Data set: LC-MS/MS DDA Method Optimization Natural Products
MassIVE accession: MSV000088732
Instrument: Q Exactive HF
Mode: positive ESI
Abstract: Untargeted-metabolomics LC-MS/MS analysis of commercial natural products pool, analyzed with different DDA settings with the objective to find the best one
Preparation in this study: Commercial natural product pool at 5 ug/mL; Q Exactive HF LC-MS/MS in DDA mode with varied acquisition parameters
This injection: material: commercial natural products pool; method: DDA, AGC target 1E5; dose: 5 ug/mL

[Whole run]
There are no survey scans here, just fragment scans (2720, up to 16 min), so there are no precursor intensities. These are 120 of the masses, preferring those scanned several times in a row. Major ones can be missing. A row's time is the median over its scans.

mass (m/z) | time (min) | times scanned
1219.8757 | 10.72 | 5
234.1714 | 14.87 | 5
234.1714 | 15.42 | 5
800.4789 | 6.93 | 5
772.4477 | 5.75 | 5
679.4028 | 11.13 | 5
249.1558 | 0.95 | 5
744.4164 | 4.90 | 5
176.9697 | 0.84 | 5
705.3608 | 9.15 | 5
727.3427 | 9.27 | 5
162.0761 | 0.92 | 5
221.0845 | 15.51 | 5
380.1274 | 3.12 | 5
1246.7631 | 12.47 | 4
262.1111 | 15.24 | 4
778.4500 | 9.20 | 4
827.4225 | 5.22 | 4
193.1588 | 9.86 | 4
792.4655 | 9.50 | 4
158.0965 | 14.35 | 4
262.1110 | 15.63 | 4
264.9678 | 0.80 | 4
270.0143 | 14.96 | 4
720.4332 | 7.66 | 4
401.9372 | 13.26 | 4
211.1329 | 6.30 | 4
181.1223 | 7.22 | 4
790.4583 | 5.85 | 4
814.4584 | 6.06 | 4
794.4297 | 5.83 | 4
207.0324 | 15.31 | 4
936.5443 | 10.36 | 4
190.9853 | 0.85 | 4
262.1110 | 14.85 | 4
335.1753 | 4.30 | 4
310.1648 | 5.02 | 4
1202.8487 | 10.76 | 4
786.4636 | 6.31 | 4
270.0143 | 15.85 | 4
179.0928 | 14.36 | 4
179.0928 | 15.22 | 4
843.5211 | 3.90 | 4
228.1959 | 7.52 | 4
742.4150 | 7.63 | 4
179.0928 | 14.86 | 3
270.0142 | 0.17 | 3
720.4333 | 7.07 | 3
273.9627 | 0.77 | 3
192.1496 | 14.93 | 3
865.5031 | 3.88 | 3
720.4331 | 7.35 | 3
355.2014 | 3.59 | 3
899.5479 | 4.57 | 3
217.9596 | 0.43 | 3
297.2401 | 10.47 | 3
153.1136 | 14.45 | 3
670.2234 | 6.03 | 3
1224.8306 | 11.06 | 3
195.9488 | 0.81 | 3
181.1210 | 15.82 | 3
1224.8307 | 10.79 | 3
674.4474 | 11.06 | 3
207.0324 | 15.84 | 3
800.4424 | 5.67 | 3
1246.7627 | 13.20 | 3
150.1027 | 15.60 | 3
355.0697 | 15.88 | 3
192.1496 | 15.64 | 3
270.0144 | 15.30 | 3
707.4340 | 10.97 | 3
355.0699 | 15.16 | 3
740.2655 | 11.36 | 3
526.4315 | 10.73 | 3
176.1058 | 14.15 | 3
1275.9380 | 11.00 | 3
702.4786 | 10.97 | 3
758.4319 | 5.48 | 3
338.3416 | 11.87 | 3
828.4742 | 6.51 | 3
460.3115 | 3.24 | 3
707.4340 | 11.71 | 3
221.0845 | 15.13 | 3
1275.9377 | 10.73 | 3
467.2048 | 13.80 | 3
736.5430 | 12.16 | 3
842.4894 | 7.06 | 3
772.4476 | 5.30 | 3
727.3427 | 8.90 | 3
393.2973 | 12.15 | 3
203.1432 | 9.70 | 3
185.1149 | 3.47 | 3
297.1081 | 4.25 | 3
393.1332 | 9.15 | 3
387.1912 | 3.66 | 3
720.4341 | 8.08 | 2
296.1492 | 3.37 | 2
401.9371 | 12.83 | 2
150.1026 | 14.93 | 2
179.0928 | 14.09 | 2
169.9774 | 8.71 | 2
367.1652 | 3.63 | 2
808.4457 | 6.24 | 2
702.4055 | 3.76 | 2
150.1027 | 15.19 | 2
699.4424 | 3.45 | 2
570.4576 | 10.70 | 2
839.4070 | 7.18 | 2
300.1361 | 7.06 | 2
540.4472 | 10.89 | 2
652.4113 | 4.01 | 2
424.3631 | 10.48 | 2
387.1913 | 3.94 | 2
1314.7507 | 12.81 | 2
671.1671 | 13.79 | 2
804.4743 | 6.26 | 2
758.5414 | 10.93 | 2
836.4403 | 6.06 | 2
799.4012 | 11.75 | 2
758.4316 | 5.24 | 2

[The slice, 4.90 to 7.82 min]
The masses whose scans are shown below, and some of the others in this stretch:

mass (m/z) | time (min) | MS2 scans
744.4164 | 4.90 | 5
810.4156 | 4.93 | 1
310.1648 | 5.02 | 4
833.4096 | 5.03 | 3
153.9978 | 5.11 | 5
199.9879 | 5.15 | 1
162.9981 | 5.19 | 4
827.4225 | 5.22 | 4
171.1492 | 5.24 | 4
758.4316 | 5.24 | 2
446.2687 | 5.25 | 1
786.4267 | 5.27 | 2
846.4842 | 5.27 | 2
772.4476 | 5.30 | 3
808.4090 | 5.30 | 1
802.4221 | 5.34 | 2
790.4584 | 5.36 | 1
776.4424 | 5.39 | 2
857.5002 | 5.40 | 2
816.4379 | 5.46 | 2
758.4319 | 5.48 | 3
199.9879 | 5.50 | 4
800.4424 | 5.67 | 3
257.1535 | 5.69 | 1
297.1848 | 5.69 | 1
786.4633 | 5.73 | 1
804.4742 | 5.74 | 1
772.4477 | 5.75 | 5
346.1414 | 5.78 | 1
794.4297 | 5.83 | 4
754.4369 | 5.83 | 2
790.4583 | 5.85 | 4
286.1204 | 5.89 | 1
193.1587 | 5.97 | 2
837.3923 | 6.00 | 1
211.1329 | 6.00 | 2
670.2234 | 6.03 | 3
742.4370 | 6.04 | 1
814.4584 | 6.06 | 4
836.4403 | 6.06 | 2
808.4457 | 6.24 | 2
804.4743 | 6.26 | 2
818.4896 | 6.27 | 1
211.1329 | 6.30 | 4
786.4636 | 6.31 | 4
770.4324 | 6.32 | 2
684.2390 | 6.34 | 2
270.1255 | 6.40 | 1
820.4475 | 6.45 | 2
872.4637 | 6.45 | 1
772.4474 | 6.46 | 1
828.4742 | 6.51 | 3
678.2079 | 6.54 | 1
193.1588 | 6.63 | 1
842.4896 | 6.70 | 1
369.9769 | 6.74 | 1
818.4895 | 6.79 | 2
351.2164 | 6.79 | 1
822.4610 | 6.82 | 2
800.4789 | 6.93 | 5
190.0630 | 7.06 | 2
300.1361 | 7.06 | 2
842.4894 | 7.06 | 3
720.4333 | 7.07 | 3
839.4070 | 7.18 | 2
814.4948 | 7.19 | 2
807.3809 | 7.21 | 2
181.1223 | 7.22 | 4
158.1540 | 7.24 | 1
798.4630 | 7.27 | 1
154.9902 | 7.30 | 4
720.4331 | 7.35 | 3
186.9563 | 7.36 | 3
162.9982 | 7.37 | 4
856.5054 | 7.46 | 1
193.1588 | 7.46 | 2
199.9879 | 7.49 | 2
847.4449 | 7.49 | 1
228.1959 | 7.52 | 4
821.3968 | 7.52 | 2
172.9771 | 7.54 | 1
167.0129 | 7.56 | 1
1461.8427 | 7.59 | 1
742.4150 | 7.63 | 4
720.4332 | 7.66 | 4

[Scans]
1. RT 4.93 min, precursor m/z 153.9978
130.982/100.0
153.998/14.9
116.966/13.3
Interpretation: Likely inorganic or metal-containing ion. Confidence 0.80.

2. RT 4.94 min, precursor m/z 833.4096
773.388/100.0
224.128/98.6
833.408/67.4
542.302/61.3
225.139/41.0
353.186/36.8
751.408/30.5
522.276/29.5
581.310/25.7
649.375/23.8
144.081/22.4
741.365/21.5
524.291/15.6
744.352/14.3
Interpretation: [M+Na]+ of C46H58N4O9, probably vinblastine, CCC1(O)CC2CN(CCc3c([nH]c4ccccc34)C(C(=O)OC)(c3cc4c(cc3OC)N(C)C3C(O)(C(=O)OC)C(OC(C)=O)C5(CC)C=CCN6CCC43C65)C2)C1. Confidence 0.70.
Peak formulas, by exact mass:
  m/z 144.081 C10H10N+
  m/z 224.128 C12H18NO3+
  m/z 225.139 C15H17N2+
  m/z 353.186 C21H25N2O3+
  m/z 522.276 C33H36N3O3+
  m/z 744.352 C44H51NNaO8+ (loss of C2H7N3O)
  m/z 751.408 C44H55N4O7+ (loss of C2H3NaO2)
  m/z 773.388 C44H54N4NaO7+ (loss of C2H4O2)
  m/z 833.408 precursor
Possible structures for C46H58N4O9 [M+Na]+ (probability):
  0.70 vinblastine, CCC1(O)CC2CN(CCc3c([nH]c4ccccc34)C(C(=O)OC)(c3cc4c(cc3OC)N(C)C3C(O)(C(=O)OC)C(OC(C)=O)C5(CC)C=CCN6CCC43C65)C2)C1
  0.04 Vinrosidine, CCC1CN2CCc3c([nH]c4ccccc34)C(C(=O)OC)(c3cc4c(cc3OC)N(C)C3C(O)(C(=O)OC)C(OC(C)=O)C5(CC)C=CCN6CCC43C65)CC(C2)C1O
  0.03 CCC1(O)CC2CN(CCc3c([nH]c4ccccc34)C(C(=O)OC)(c3cc4c(cc3OC)N(C)C3C(O)(OC(C)=O)C(OC(C)=O)C5(CC)C=CCN6CCC43C65)C2)C1
  0.03 CCC1=CCN2CCC34c5cc(C6(C(=O)OC)CC7CN(CCc8c6[nH]c6ccccc86)CC(O)(CC)C7)c(OC)cc5N(C)C3C(O)(C(=O)OC)C(OC(C)=O)C1C24
  0.20 none of these

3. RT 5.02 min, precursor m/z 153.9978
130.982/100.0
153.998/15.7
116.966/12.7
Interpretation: Likely inorganic or metal-containing ion. Confidence 0.80.

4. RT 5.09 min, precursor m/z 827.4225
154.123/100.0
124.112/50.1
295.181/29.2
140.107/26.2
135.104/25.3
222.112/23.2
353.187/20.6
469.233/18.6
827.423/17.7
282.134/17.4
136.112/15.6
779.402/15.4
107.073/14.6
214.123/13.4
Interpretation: Likely formula C46H58N4O10 ([M+H]+, ion C46H59N4O10+). Confidence 0.86.
Peak formulas, by exact mass:
  m/z 107.073 C7H9N+•
  m/z 124.112 C8H14N+
  m/z 135.104 C9H13N+•
  m/z 136.112 C9H14N+
  m/z 140.107 C8H14NO+
  m/z 154.123 C9H16NO+
  m/z 214.123 C14H16NO+
  m/z 222.112 C12H16NO3+
  m/z 282.134 C14H20NO5+
  m/z 295.181 C19H23N2O+
  m/z 353.187 C21H25N2O3+
  m/z 469.233 C26H33N2O6+
  m/z 779.402 C45H55N4O8+ (loss of CH4O2)
  m/z 827.423 precursor
Possible structures for C46H58N4O10 [M+H]+ (probability):
  0.10 CCC1(O)CC2CN(CCc3c([nH]c4ccccc34)C(C(=O)OC)(c3cc4c(cc3OC)N(C)C3C(O)(C(=O)OC)C(OC(C)=O)C5(CC)C=CC[N+]6([O-])CCC43C56)C2)C1
  0.07 CCC1(O)CC2CC(C(=O)OC)(c3cc4c(cc3OC)N(C)C3C(O)(C(=O)OC)C(OC(C)=O)C5(CC)C=CCN6CCC43C65)c3[nH]c4ccccc4c3CC[N+]([O-])(C2)C1
  0.07 CCC1(O)CC2CN(CCc3c([nH]c4ccccc34)C(C(=O)OC)(c3cc4c(cc3OC)N(C)C3C(O)(C(=O)OC)C(OC(=O)CO)C5(CC)C=CCN6CCC43C65)C2)C1
  0.76 none of these

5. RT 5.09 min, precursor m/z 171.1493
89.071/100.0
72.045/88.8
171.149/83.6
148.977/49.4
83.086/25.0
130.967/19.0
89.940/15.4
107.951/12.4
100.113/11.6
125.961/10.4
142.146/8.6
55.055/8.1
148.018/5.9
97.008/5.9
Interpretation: Likely formula C9H18N2O ([M+H]+, ion C9H19N2O+). Confidence 0.87.
Peak formulas, by exact mass:
  m/z 55.055 C4H7+
  m/z 72.045 C3H6NO+ (loss of C6H13N)
  m/z 83.086 C6H11+ (loss of C3H8N2O)
  m/z 89.071 C3H9N2O+ (loss of C6H10)
  m/z 100.113 C6H14N+ (loss of C3H5NO)
  m/z 171.149 precursor
Possible structures for C9H18N2O [M+H]+ (probability):
  0.49 3-Cyclohexyl-1,1-dimethylurea, CN(C)C(=O)NC1CCCCC1
  0.51 none of these

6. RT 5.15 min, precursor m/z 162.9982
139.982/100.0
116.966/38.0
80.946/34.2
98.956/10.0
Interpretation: Likely inorganic or metal-containing ion. Confidence 0.80.

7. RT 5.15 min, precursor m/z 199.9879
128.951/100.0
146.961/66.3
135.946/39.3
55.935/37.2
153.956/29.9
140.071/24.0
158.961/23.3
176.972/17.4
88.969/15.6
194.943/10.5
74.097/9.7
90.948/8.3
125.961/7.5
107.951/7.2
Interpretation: Likely inorganic or metal-containing ion. Confidence 0.80.

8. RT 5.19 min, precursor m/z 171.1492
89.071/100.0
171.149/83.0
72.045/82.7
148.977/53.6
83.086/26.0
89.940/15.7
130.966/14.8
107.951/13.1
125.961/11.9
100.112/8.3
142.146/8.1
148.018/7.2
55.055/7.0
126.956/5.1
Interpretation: Likely formula C9H18N2O ([M+H]+, ion C9H19N2O+). Confidence 0.87.
Peak formulas, by exact mass:
  m/z 55.055 C4H7+
  m/z 72.045 C3H6NO+ (loss of C6H13N)
  m/z 83.086 C6H11+ (loss of C3H8N2O)
  m/z 89.071 C3H9N2O+ (loss of C6H10)
  m/z 100.112 C6H14N+ (loss of C3H5NO)
  m/z 171.149 precursor
Possible structures for C9H18N2O [M+H]+ (probability):
  0.49 3-Cyclohexyl-1,1-dimethylurea, CN(C)C(=O)NC1CCCCC1
  0.51 none of these

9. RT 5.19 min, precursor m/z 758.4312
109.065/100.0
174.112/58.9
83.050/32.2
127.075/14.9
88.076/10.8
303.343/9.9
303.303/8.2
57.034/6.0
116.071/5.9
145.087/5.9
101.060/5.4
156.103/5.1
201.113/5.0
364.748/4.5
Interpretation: [M+H]+ of C38H63NO14; best candidate, uncertain: Leucomycin A7, CCC(=O)OC1C(C)OC(OC2C(C)OC(OC3C(CC=O)CC(C)C(O)C=CC=CCC(C)OC(=O)CC(O)C3OC)C(O)C2N(C)C)CC1(C)O. Confidence 0.67.
Peak formulas, by exact mass:
  m/z 57.034 C3H5O+
  m/z 83.050 C5H7O+
  m/z 88.076 C4H10NO+
  m/z 101.060 C5H9O2+
  m/z 109.065 C7H9O+
  m/z 116.071 C5H10NO2+
  m/z 127.075 C7H11O2+
  m/z 145.087 C7H13O3+
  m/z 156.103 C8H14NO2+
  m/z 174.112 C8H16NO3+
  m/z 201.113 C10H17O4+
Possible structures for C38H63NO14 [M+H]+ (probability):
  0.67 Leucomycin A7, CCC(=O)OC1C(C)OC(OC2C(C)OC(OC3C(CC=O)CC(C)C(O)C=CC=CCC(C)OC(=O)CC(O)C3OC)C(O)C2N(C)C)CC1(C)O
  0.33 none of these

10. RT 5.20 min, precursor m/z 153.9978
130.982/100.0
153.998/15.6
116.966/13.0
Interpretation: Likely inorganic or metal-containing ion. Confidence 0.80.

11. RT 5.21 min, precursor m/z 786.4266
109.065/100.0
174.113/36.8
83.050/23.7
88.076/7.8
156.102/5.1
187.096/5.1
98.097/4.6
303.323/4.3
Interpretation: Likely formula C39H63NO15 ([M+H]+, ion C39H64NO15+). Confidence 0.99. Class: Carboxylic acids and derivatives.
Peak formulas, by exact mass:
  m/z 83.050 C5H7O+
  m/z 88.076 C4H10NO+
  m/z 98.097 C6H12N+
  m/z 109.065 C7H9O+
  m/z 156.102 C8H14NO2+
  m/z 174.113 C8H16NO3+
  m/z 187.096 C9H15O4+

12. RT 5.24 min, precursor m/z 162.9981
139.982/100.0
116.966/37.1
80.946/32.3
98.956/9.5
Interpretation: Likely inorganic or metal-containing ion. Confidence 0.80.

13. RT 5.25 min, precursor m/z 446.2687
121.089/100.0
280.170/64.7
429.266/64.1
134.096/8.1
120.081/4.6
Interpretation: [M+H]+ of C29H35NO3; a weak lead is CN(C)c1ccc(C2CC3(C)C(CCC3(O)C#CCO)C3CCC4=CC(=O)CCC4=C23)cc1 or something close to it. Confidence 0.50.
Peak formulas, by exact mass:
  m/z 120.081 C8H10N+
  m/z 121.089 C8H11N+•
  m/z 134.096 C9H12N+
  m/z 280.170 C19H22NO+
  m/z 429.266 C29H35NO2+•
Possible structures for C29H35NO3 [M+H]+ (probability):
  0.16 CN(C)c1ccc(C2CC3(C)C(CCC3(O)C#CCO)C3CCC4=CC(=O)CCC4=C23)cc1
  0.13 CC#CC1(O)CCC2C3CCC4=CC(=O)CCC4=C3C(c3ccc([N+](C)(C)[O-])cc3)CC21C
  0.05 CC#CC1(O)CCC2C3CCC4=CC(=O)CCC4=C3C(c3ccc(N(C)C)cc3)OCC21C
  0.03 CC#CC1(O)OCCC2C3CCC4=CC(=O)CCC4=C3C(c3ccc(N(C)C)cc3)CC21C
  0.03 CN(C)c1ccc(C2CC3(C)C(CCC34CCC(=O)O4)C3CCC4=CC(=O)CCC4=C23)cc1
  0.60 none of these

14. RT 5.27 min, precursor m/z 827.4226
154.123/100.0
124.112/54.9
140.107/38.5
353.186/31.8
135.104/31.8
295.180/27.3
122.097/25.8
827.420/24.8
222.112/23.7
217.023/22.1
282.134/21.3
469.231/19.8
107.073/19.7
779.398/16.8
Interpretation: Likely formula C46H58N4O10 ([M+H]+, ion C46H59N4O10+). Confidence 0.86.
Peak formulas, by exact mass:
  m/z 107.073 C7H9N+•
  m/z 122.097 C8H12N+
  m/z 124.112 C8H14N+
  m/z 135.104 C9H13N+•
  m/z 140.107 C8H14NO+
  m/z 154.123 C9H16NO+
  m/z 282.134 C14H20NO5+
  m/z 295.180 C19H23N2O+
  m/z 353.186 C21H25N2O3+
  m/z 827.420 precursor
Possible structures for C46H58N4O10 [M+H]+ (probability):
  0.10 CCC1(O)CC2CN(CCc3c([nH]c4ccccc34)C(C(=O)OC)(c3cc4c(cc3OC)N(C)C3C(O)(C(=O)OC)C(OC(C)=O)C5(CC)C=CC[N+]6([O-])CCC43C56)C2)C1
  0.07 CCC1(O)CC2CC(C(=O)OC)(c3cc4c(cc3OC)N(C)C3C(O)(C(=O)OC)C(OC(C)=O)C5(CC)C=CCN6CCC43C65)c3[nH]c4ccccc4c3CC[N+]([O-])(C2)C1
  0.07 CCC1(O)CC2CN(CCc3c([nH]c4ccccc34)C(C(=O)OC)(c3cc4c(cc3OC)N(C)C3C(O)(C(=O)OC)C(OC(=O)CO)C5(CC)C=CCN6CCC43C65)C2)C1
  0.76 none of these

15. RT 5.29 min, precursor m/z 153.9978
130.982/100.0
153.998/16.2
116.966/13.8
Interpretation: Likely inorganic or metal-containing ion. Confidence 0.80.

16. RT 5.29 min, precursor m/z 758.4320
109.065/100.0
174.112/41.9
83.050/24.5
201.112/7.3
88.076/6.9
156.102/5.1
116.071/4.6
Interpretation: [M+H]+ of C38H63NO14; best candidate, uncertain: Leucomycin A7, CCC(=O)OC1C(C)OC(OC2C(C)OC(OC3C(CC=O)CC(C)C(O)C=CC=CCC(C)OC(=O)CC(O)C3OC)C(O)C2N(C)C)CC1(C)O. Confidence 0.69.
Peak formulas, by exact mass:
  m/z 83.050 C5H7O+
  m/z 88.076 C4H10NO+
  m/z 109.065 C7H9O+
  m/z 116.071 C5H10NO2+
  m/z 156.102 C8H14NO2+
  m/z 174.112 C8H16NO3+
  m/z 201.112 C10H17O4+
Possible structures for C38H63NO14 [M+H]+ (probability):
  0.69 Leucomycin A7, CCC(=O)OC1C(C)OC(OC2C(C)OC(OC3C(CC=O)CC(C)C(O)C=CC=CCC(C)OC(=O)CC(O)C3OC)C(O)C2N(C)C)CC1(C)O
  0.31 none of these

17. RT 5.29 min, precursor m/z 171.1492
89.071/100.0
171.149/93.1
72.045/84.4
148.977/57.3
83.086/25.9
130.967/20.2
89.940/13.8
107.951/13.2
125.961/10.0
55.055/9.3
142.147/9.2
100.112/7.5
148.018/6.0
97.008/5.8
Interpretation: [M+H]+ of C9H18N2O; a weak lead is 3-Cyclohexyl-1,1-dimethylurea, CN(C)C(=O)NC1CCCCC1 or something close to it. Confidence 0.56.
Peak formulas, by exact mass:
  m/z 55.055 C4H7+
  m/z 72.045 C3H6NO+ (loss of C6H13N)
  m/z 83.086 C6H11+ (loss of C3H8N2O)
  m/z 89.071 C3H9N2O+ (loss of C6H10)
  m/z 100.112 C6H14N+ (loss of C3H5NO)
  m/z 171.149 precursor
Possible structures for C9H18N2O [M+H]+ (probability):
  0.48 3-Cyclohexyl-1,1-dimethylurea, CN(C)C(=O)NC1CCCCC1
  0.52 none of these

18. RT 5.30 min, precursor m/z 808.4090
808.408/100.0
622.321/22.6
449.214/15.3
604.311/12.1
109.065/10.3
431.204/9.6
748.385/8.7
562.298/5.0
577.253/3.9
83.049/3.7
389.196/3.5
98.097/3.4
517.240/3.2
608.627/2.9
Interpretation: Comes out with scan 11, and together they fit one molecule, C39H63NO15, as [M+H]+ there and [M+Na]+ here. [M+Na]+ of C39H63NO15; a weak lead is Leucomycin A8, COC1C(OC(C)=O)CC(=O)OC(C)CC=CC=CC(O)C(C)CC(CC=O)C1OC1OC(C)C(OC2CC(C)(O)C(OC(C)=O)C(C)O2)C(N(C)C)C1O or something close to it. Confidence 0.52. Class: Carboxylic acids and derivatives.
Peak formulas, by exact mass:
  m/z 83.049 C5H7O+
  m/z 98.097 C6H12N+
  m/z 109.065 C7H9O+
  m/z 389.196 C22H29O6+
  m/z 431.204 C22H32NaO7+
  m/z 449.214 C22H34NaO8+
  m/z 562.298 C28H45NNaO9+
  m/z 622.321 C30H49NNaO11+
  m/z 808.408 precursor
Possible structures for C39H63NO15 [M+Na]+ (probability):
  0.25 Leucomycin A8, COC1C(OC(C)=O)CC(=O)OC(C)CC=CC=CC(O)C(C)CC(CC=O)C1OC1OC(C)C(OC2CC(C)(O)C(OC(C)=O)C(C)O2)C(N(C)C)C1O
  0.15 COC1C(O)CC(=O)OC(C)CC=CC=CC(OC(C)=O)C(C)CC(CC=O)C1OC1OC(C)C(OC2CC(C)(O)C(OC(C)=O)C(C)O2)C(N(C)C)C1O
  0.12 COC1C(OC(C)=O)CC(=O)OC(C)CC=CC=CC(O)C(C)CC(CC=O)C1OC1OC(C)C(OC2CC(C)(OC(C)=O)C(O)C(C)O2)C(N(C)C)C1O
  0.48 none of these

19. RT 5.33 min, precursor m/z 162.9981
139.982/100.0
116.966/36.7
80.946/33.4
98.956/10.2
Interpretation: Likely inorganic or metal-containing ion. Confidence 0.80.

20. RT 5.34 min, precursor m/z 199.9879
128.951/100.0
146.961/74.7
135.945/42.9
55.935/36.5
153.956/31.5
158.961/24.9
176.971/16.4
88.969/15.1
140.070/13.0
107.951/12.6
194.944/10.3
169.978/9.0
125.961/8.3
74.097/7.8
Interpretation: Likely inorganic or metal-containing ion. Confidence 0.80.

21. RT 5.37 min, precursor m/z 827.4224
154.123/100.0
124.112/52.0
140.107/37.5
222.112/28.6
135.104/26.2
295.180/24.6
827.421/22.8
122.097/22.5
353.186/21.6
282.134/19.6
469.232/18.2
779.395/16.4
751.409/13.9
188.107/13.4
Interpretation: Likely formula C46H58N4O10 ([M+H]+, ion C46H59N4O10+). Confidence 0.85.
Peak formulas, by exact mass:
  m/z 122.097 C8H12N+
  m/z 124.112 C8H14N+
  m/z 135.104 C9H13N+•
  m/z 140.107 C8H14NO+
  m/z 154.123 C9H16NO+
  m/z 188.107 C12H14NO+
  m/z 222.112 C12H16NO3+
  m/z 282.134 C14H20NO5+
  m/z 295.180 C19H23N2O+
  m/z 353.186 C21H25N2O3+
  m/z 469.232 C23H35NO9+•
  m/z 827.421 precursor
Possible structures for C46H58N4O10 [M+H]+ (probability):
  0.10 CCC1(O)CC2CN(CCc3c([nH]c4ccccc34)C(C(=O)OC)(c3cc4c(cc3OC)N(C)C3C(O)(C(=O)OC)C(OC(C)=O)C5(CC)C=CC[N+]6([O-])CCC43C56)C2)C1
  0.07 CCC1(O)CC2CC(C(=O)OC)(c3cc4c(cc3OC)N(C)C3C(O)(C(=O)OC)C(OC(C)=O)C5(CC)C=CCN6CCC43C65)c3[nH]c4ccccc4c3CC[N+]([O-])(C2)C1
  0.07 CCC1(O)CC2CN(CCc3c([nH]c4ccccc34)C(C(=O)OC)(c3cc4c(cc3OC)N(C)C3C(O)(C(=O)OC)C(OC(=O)CO)C5(CC)C=CCN6CCC43C65)C2)C1
  0.76 none of these

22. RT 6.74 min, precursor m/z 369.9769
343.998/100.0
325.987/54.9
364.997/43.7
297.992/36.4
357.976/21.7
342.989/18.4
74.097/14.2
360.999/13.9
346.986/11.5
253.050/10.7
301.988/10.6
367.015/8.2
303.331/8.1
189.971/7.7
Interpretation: Reads as iron adduct ion (FeC16H10O7+). Confidence 0.57.

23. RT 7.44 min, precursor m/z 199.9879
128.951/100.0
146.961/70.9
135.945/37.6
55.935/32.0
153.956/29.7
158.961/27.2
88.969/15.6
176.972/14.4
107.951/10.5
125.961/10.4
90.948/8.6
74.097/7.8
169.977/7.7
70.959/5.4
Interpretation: Likely inorganic or metal-containing ion. Confidence 0.80.

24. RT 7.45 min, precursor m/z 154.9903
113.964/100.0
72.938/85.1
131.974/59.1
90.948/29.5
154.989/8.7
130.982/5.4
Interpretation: Likely inorganic or metal-containing ion. Confidence 0.80.

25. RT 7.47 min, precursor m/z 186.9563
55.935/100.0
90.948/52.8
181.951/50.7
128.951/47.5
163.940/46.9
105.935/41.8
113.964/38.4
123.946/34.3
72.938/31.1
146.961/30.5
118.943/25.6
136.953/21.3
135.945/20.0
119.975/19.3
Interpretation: Likely inorganic or metal-containing ion. Confidence 0.80.

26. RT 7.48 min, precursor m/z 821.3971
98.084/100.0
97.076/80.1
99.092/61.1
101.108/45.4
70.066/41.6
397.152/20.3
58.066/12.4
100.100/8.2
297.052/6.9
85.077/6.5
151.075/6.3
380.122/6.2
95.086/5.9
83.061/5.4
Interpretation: [M+H]+ of C43H56N4O12; best candidate, uncertain: COC1C=COC2(C)Oc3c(C)c(O)c4c(c3C2=O)C(=O)C(C=NN2CCN(C)CC2)=C(NC(=O)C(C)=CC=CC(C)C(O)C(C)C(O)C(C)C(OC(C)=O)C1C)C4=O. Confidence 0.65. Class: Naphthofurans.
Peak formulas, by exact mass:
  m/z 58.066 C3H8N+
  m/z 70.066 C4H8N+
  m/z 83.061 C4H7N2+
  m/z 85.077 C4H9N2+
  m/z 95.086 C7H11+
  m/z 97.076 C5H9N2+
  m/z 99.092 C5H11N2+
  m/z 101.108 C5H13N2+
  m/z 151.075 C9H11O2+
  m/z 397.152 C20H21N4O5+
Possible structures for C43H56N4O12 [M+H]+ (probability):
  0.65 COC1C=COC2(C)Oc3c(C)c(O)c4c(c3C2=O)C(=O)C(C=NN2CCN(C)CC2)=C(NC(=O)C(C)=CC=CC(C)C(O)C(C)C(O)C(C)C(OC(C)=O)C1C)C4=O
  0.35 none of these

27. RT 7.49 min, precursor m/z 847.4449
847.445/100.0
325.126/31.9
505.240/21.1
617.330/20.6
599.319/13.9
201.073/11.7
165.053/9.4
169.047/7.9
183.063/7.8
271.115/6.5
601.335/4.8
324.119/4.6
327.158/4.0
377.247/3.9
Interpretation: [M+Na]+ of C43H68O15; a weak lead is CCC1C=C(C)C(O)CC=CC=C(COC2OC(C)C(O)C(O)C2OC)C(=O)OC(C(C)O)CC=C(C)C=C(C)C1OC1OC(C)(C)C(OC(=O)C(C)C)C(O)C1O or something close to it. Confidence 0.54.
Peak formulas, by exact mass:
  m/z 165.053 C7H10NaO3+
  m/z 169.047 C6H10NaO4+
  m/z 183.063 C7H12NaO4+
  m/z 201.073 C7H14NaO5+
  m/z 271.115 C11H20NaO6+
  m/z 324.119 C14H21NaO7+•
  m/z 325.126 C14H22NaO7+
  m/z 327.158 C18H24NaO4+
  m/z 377.247 C24H34NaO2+
  m/z 505.240 C25H38NaO9+
  m/z 599.319 C32H48NaO9+
  m/z 601.335 C32H50NaO9+
  m/z 617.330 C32H50NaO10+
  m/z 847.445 precursor

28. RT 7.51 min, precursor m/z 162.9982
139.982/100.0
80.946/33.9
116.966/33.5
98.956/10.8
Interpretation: Likely inorganic or metal-containing ion. Confidence 0.80.

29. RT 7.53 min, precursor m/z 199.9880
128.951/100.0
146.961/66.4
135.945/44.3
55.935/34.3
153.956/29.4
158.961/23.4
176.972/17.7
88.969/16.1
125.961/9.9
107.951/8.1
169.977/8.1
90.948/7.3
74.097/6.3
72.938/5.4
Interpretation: Likely inorganic or metal-containing ion. Confidence 0.80.

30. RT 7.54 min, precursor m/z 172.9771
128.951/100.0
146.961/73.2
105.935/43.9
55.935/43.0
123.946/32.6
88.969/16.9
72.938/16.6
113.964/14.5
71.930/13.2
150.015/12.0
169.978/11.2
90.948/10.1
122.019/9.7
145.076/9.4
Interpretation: Likely inorganic or metal-containing ion. Confidence 0.80.

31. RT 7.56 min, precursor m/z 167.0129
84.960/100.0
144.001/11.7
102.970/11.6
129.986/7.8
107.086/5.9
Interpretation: Likely inorganic or metal-containing ion. Confidence 0.80.

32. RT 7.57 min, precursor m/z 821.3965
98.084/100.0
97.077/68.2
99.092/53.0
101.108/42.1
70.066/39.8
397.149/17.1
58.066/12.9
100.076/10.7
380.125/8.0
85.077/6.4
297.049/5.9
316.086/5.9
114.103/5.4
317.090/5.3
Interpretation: [M+H]+ of C43H56N4O12; best candidate, uncertain: COC1C=COC2(C)Oc3c(C)c(O)c4c(c3C2=O)C(=O)C(C=NN2CCN(C)CC2)=C(NC(=O)C(C)=CC=CC(C)C(O)C(C)C(O)C(C)C(OC(C)=O)C1C)C4=O. Confidence 0.65.
Peak formulas, by exact mass:
  m/z 58.066 C3H8N+
  m/z 70.066 C4H8N+
  m/z 85.077 C4H9N2+
  m/z 97.077 C5H9N2+
  m/z 99.092 C5H11N2+
  m/z 100.076 C5H10NO+
  m/z 101.108 C5H13N2+
  m/z 114.103 C5H12N3+
  m/z 380.125 C20H18N3O5+
  m/z 397.149 C19H25O9+
Possible structures for C43H56N4O12 [M+H]+ (probability):
  0.65 COC1C=COC2(C)Oc3c(C)c(O)c4c(c3C2=O)C(=O)C(C=NN2CCN(C)CC2)=C(NC(=O)C(C)=CC=CC(C)C(O)C(C)C(O)C(C)C(OC(C)=O)C1C)C4=O
  0.35 none of these

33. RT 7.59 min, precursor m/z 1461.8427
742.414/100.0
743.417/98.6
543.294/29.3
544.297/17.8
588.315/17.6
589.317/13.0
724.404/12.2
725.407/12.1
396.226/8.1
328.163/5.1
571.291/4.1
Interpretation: Ion formula probably C80H114N10NaO14+. Some main peaks are unassigned, so the spectrum may be mixed.

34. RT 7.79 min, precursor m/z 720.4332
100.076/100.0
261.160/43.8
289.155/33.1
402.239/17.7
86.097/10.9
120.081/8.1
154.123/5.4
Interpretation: [M+H]+ of C40H57N5O7; probably Carfilzomib, CC(C)CC(NC(=O)C(CCc1ccccc1)NC(=O)CN1CCOCC1)C(=O)NC(Cc1ccccc1)C(=O)NC(CC(C)C)C(=O)C1(C)CO1 or a near isomer. Confidence 0.80.
Peak formulas, by exact mass:
  m/z 86.097 C5H12N+
  m/z 100.076 C5H10NO+
  m/z 120.081 C8H10N+
  m/z 154.123 C9H16NO+
  m/z 261.160 C15H21N2O2+
  m/z 289.155 C16H21N2O3+
  m/z 402.239 C22H32N3O4+

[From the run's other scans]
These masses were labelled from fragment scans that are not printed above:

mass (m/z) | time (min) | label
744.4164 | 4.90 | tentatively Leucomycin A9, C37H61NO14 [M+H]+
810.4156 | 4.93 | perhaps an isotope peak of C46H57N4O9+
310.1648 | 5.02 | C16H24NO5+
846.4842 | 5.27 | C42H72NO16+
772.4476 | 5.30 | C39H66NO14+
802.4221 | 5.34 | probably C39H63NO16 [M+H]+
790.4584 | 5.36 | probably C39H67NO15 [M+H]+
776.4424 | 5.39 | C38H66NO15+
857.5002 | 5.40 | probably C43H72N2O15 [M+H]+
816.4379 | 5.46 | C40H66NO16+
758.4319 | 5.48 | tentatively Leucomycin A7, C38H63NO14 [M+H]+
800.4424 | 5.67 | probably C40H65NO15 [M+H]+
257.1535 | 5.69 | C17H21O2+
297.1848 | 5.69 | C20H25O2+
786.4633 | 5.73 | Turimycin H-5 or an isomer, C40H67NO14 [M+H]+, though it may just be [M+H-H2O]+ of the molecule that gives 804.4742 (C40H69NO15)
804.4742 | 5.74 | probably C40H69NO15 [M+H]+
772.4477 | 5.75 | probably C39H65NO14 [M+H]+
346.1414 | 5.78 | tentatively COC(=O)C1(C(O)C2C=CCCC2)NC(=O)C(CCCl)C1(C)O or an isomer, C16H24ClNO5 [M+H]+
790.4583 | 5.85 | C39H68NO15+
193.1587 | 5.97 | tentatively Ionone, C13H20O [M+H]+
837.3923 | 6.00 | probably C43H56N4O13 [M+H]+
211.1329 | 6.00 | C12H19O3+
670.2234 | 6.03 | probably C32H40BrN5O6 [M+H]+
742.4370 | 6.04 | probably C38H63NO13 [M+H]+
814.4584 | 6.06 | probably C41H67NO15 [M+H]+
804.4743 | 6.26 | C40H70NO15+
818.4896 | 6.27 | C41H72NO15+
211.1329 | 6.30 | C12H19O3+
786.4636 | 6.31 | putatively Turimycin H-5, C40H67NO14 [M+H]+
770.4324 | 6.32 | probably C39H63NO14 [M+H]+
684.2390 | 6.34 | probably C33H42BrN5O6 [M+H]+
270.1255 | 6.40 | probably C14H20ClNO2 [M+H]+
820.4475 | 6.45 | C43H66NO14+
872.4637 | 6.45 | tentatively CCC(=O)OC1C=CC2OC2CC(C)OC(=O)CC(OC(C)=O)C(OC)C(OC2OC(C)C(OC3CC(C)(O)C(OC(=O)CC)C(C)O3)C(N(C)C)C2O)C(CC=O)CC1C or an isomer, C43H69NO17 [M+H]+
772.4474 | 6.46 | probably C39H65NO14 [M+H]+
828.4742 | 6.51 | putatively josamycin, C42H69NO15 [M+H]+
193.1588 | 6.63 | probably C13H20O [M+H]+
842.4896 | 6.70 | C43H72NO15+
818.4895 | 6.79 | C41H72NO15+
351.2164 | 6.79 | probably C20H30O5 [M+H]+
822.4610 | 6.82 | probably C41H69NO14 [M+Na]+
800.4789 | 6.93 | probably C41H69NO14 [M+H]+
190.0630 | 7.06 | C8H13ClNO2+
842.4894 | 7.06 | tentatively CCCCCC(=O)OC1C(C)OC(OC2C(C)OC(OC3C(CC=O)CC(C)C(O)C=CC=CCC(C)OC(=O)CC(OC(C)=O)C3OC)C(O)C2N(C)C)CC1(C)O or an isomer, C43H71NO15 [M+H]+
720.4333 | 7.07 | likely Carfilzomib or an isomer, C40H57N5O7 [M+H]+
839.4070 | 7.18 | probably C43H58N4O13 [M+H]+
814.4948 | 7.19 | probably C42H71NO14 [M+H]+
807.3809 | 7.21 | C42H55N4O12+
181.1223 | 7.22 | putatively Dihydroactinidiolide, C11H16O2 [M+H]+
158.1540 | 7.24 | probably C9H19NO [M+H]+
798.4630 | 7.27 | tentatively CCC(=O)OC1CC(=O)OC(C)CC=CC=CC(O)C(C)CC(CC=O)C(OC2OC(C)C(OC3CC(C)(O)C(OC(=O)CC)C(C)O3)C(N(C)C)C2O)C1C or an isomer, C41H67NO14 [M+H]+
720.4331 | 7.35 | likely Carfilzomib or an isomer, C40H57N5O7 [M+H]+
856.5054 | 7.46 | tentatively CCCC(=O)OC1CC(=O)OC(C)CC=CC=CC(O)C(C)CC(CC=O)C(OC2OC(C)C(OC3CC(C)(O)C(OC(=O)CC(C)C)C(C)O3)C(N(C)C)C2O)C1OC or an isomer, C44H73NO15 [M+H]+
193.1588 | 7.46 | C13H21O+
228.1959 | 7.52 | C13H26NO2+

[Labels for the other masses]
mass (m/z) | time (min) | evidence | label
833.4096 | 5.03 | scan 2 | likely vinblastine, C46H58N4O9 [M+Na]+
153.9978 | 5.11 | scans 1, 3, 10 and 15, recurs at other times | probably an inorganic or metal-containing ion (perhaps background, or a peak's tail)
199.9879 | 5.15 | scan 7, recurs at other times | probably an inorganic or metal-containing ion (perhaps background, or a peak's tail)
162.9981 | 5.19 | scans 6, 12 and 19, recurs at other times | probably an inorganic or metal-containing ion (perhaps background, or a peak's tail)
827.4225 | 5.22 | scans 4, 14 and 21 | probably C46H58N4O10 [M+H]+
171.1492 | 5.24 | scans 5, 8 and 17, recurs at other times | tentatively 3-Cyclohexyl-1,1-dimethylurea or an isomer, C9H18N2O [M+H]+ (perhaps background, or a peak's tail)
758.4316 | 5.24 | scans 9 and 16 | tentatively Leucomycin A7, C38H63NO14 [M+H]+
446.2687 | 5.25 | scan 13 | tentatively CN(C)c1ccc(C2CC3(C)C(CCC3(O)C#CCO)C3CCC4=CC(=O)CCC4=C23)cc1 or an isomer, C29H35NO3 [M+H]+
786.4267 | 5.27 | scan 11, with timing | probably [M+H]+ of the molecule that gives 808.4090 (tentatively Leucomycin A8 or an isomer)
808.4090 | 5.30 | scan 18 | tentatively Leucomycin A8 or an isomer, C39H63NO15 [M+Na]+
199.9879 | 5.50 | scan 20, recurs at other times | probably an inorganic or metal-containing ion (perhaps background, or a peak's tail)
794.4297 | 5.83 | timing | probably [M+Na]+ of the molecule that gives 772.4477 (C39H65NO14)
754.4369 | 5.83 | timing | probably [M+H-H2O]+ of the molecule that gives 772.4477 (C39H65NO14)
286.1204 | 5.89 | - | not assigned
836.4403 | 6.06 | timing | probably [M+Na]+ of the molecule that gives 814.4584 (C41H67NO15)
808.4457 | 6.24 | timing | probably [M+Na]+ of the molecule that gives 786.4636 (putatively Turimycin H-5)
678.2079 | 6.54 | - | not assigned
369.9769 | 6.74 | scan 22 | probably an iron adduct ion
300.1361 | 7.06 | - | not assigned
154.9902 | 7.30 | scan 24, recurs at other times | probably an inorganic or metal-containing ion (perhaps background, or a peak's tail)
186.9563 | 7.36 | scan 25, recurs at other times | probably an inorganic or metal-containing ion (perhaps background, or a peak's tail)
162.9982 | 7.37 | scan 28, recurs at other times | probably an inorganic or metal-containing ion (perhaps background, or a peak's tail)
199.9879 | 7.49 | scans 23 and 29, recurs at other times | probably an inorganic or metal-containing ion (perhaps background, or a peak's tail)
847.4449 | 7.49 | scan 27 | tentatively CCC1C=C(C)C(O)CC=CC=C(COC2OC(C)C(O)C(O)C2OC)C(=O)OC(C(C)O)CC=C(C)C=C(C)C1OC1OC(C)(C)C(OC(=O)C(C)C)C(O)C1O or an isomer, C43H68O15 [M+Na]+
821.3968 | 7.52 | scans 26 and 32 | tentatively COC1C=COC2(C)Oc3c(C)c(O)c4c(c3C2=O)C(=O)C(C=NN2CCN(C)CC2)=C(NC(=O)C(C)=CC=CC(C)C(O)C(C)C(O)C(C)C(OC(C)=O)C1C)C4=O, C43H56N4O12 [M+H]+
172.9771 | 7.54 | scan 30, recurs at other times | probably an inorganic or metal-containing ion (perhaps background, or a peak's tail)
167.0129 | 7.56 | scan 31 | probably an inorganic or metal-containing ion
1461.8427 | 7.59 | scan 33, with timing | probably [2M+Na]+ of the molecule that gives 720.4332 (likely Carfilzomib or an isomer)
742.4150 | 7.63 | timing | probably [M+Na]+ of the molecule that gives 720.4332 (likely Carfilzomib or an isomer)
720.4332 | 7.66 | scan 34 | likely Carfilzomib or an isomer, C40H57N5O7 [M+H]+

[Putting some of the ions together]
- At 5.30 min, 2 masses probably come from one molecule, tentatively Leucomycin A8 or an isomer (C39H63NO15): 808.4090 [M+Na]+ and 786.4267 [M+H]+.
- At 5.75 min, 3 masses probably come from one molecule, C39H65NO14: 772.4477 [M+H]+, 794.4297 [M+Na]+ and 754.4369 [M+H-H2O]+.
- At 6.06 min, 2 masses probably come from one molecule, C41H67NO15: 814.4584 [M+H]+ and 836.4403 [M+Na]+.
- At 6.31 min, 2 masses probably come from one molecule, putatively Turimycin H-5 (C40H67NO14): 786.4636 [M+H]+ and 808.4457 [M+Na]+.
- At 7.66 min, 3 masses probably come from one molecule, likely Carfilzomib or an isomer (C40H57N5O7): 720.4332 [M+H]+, 742.4150 [M+Na]+ and 1461.8427 [2M+Na]+.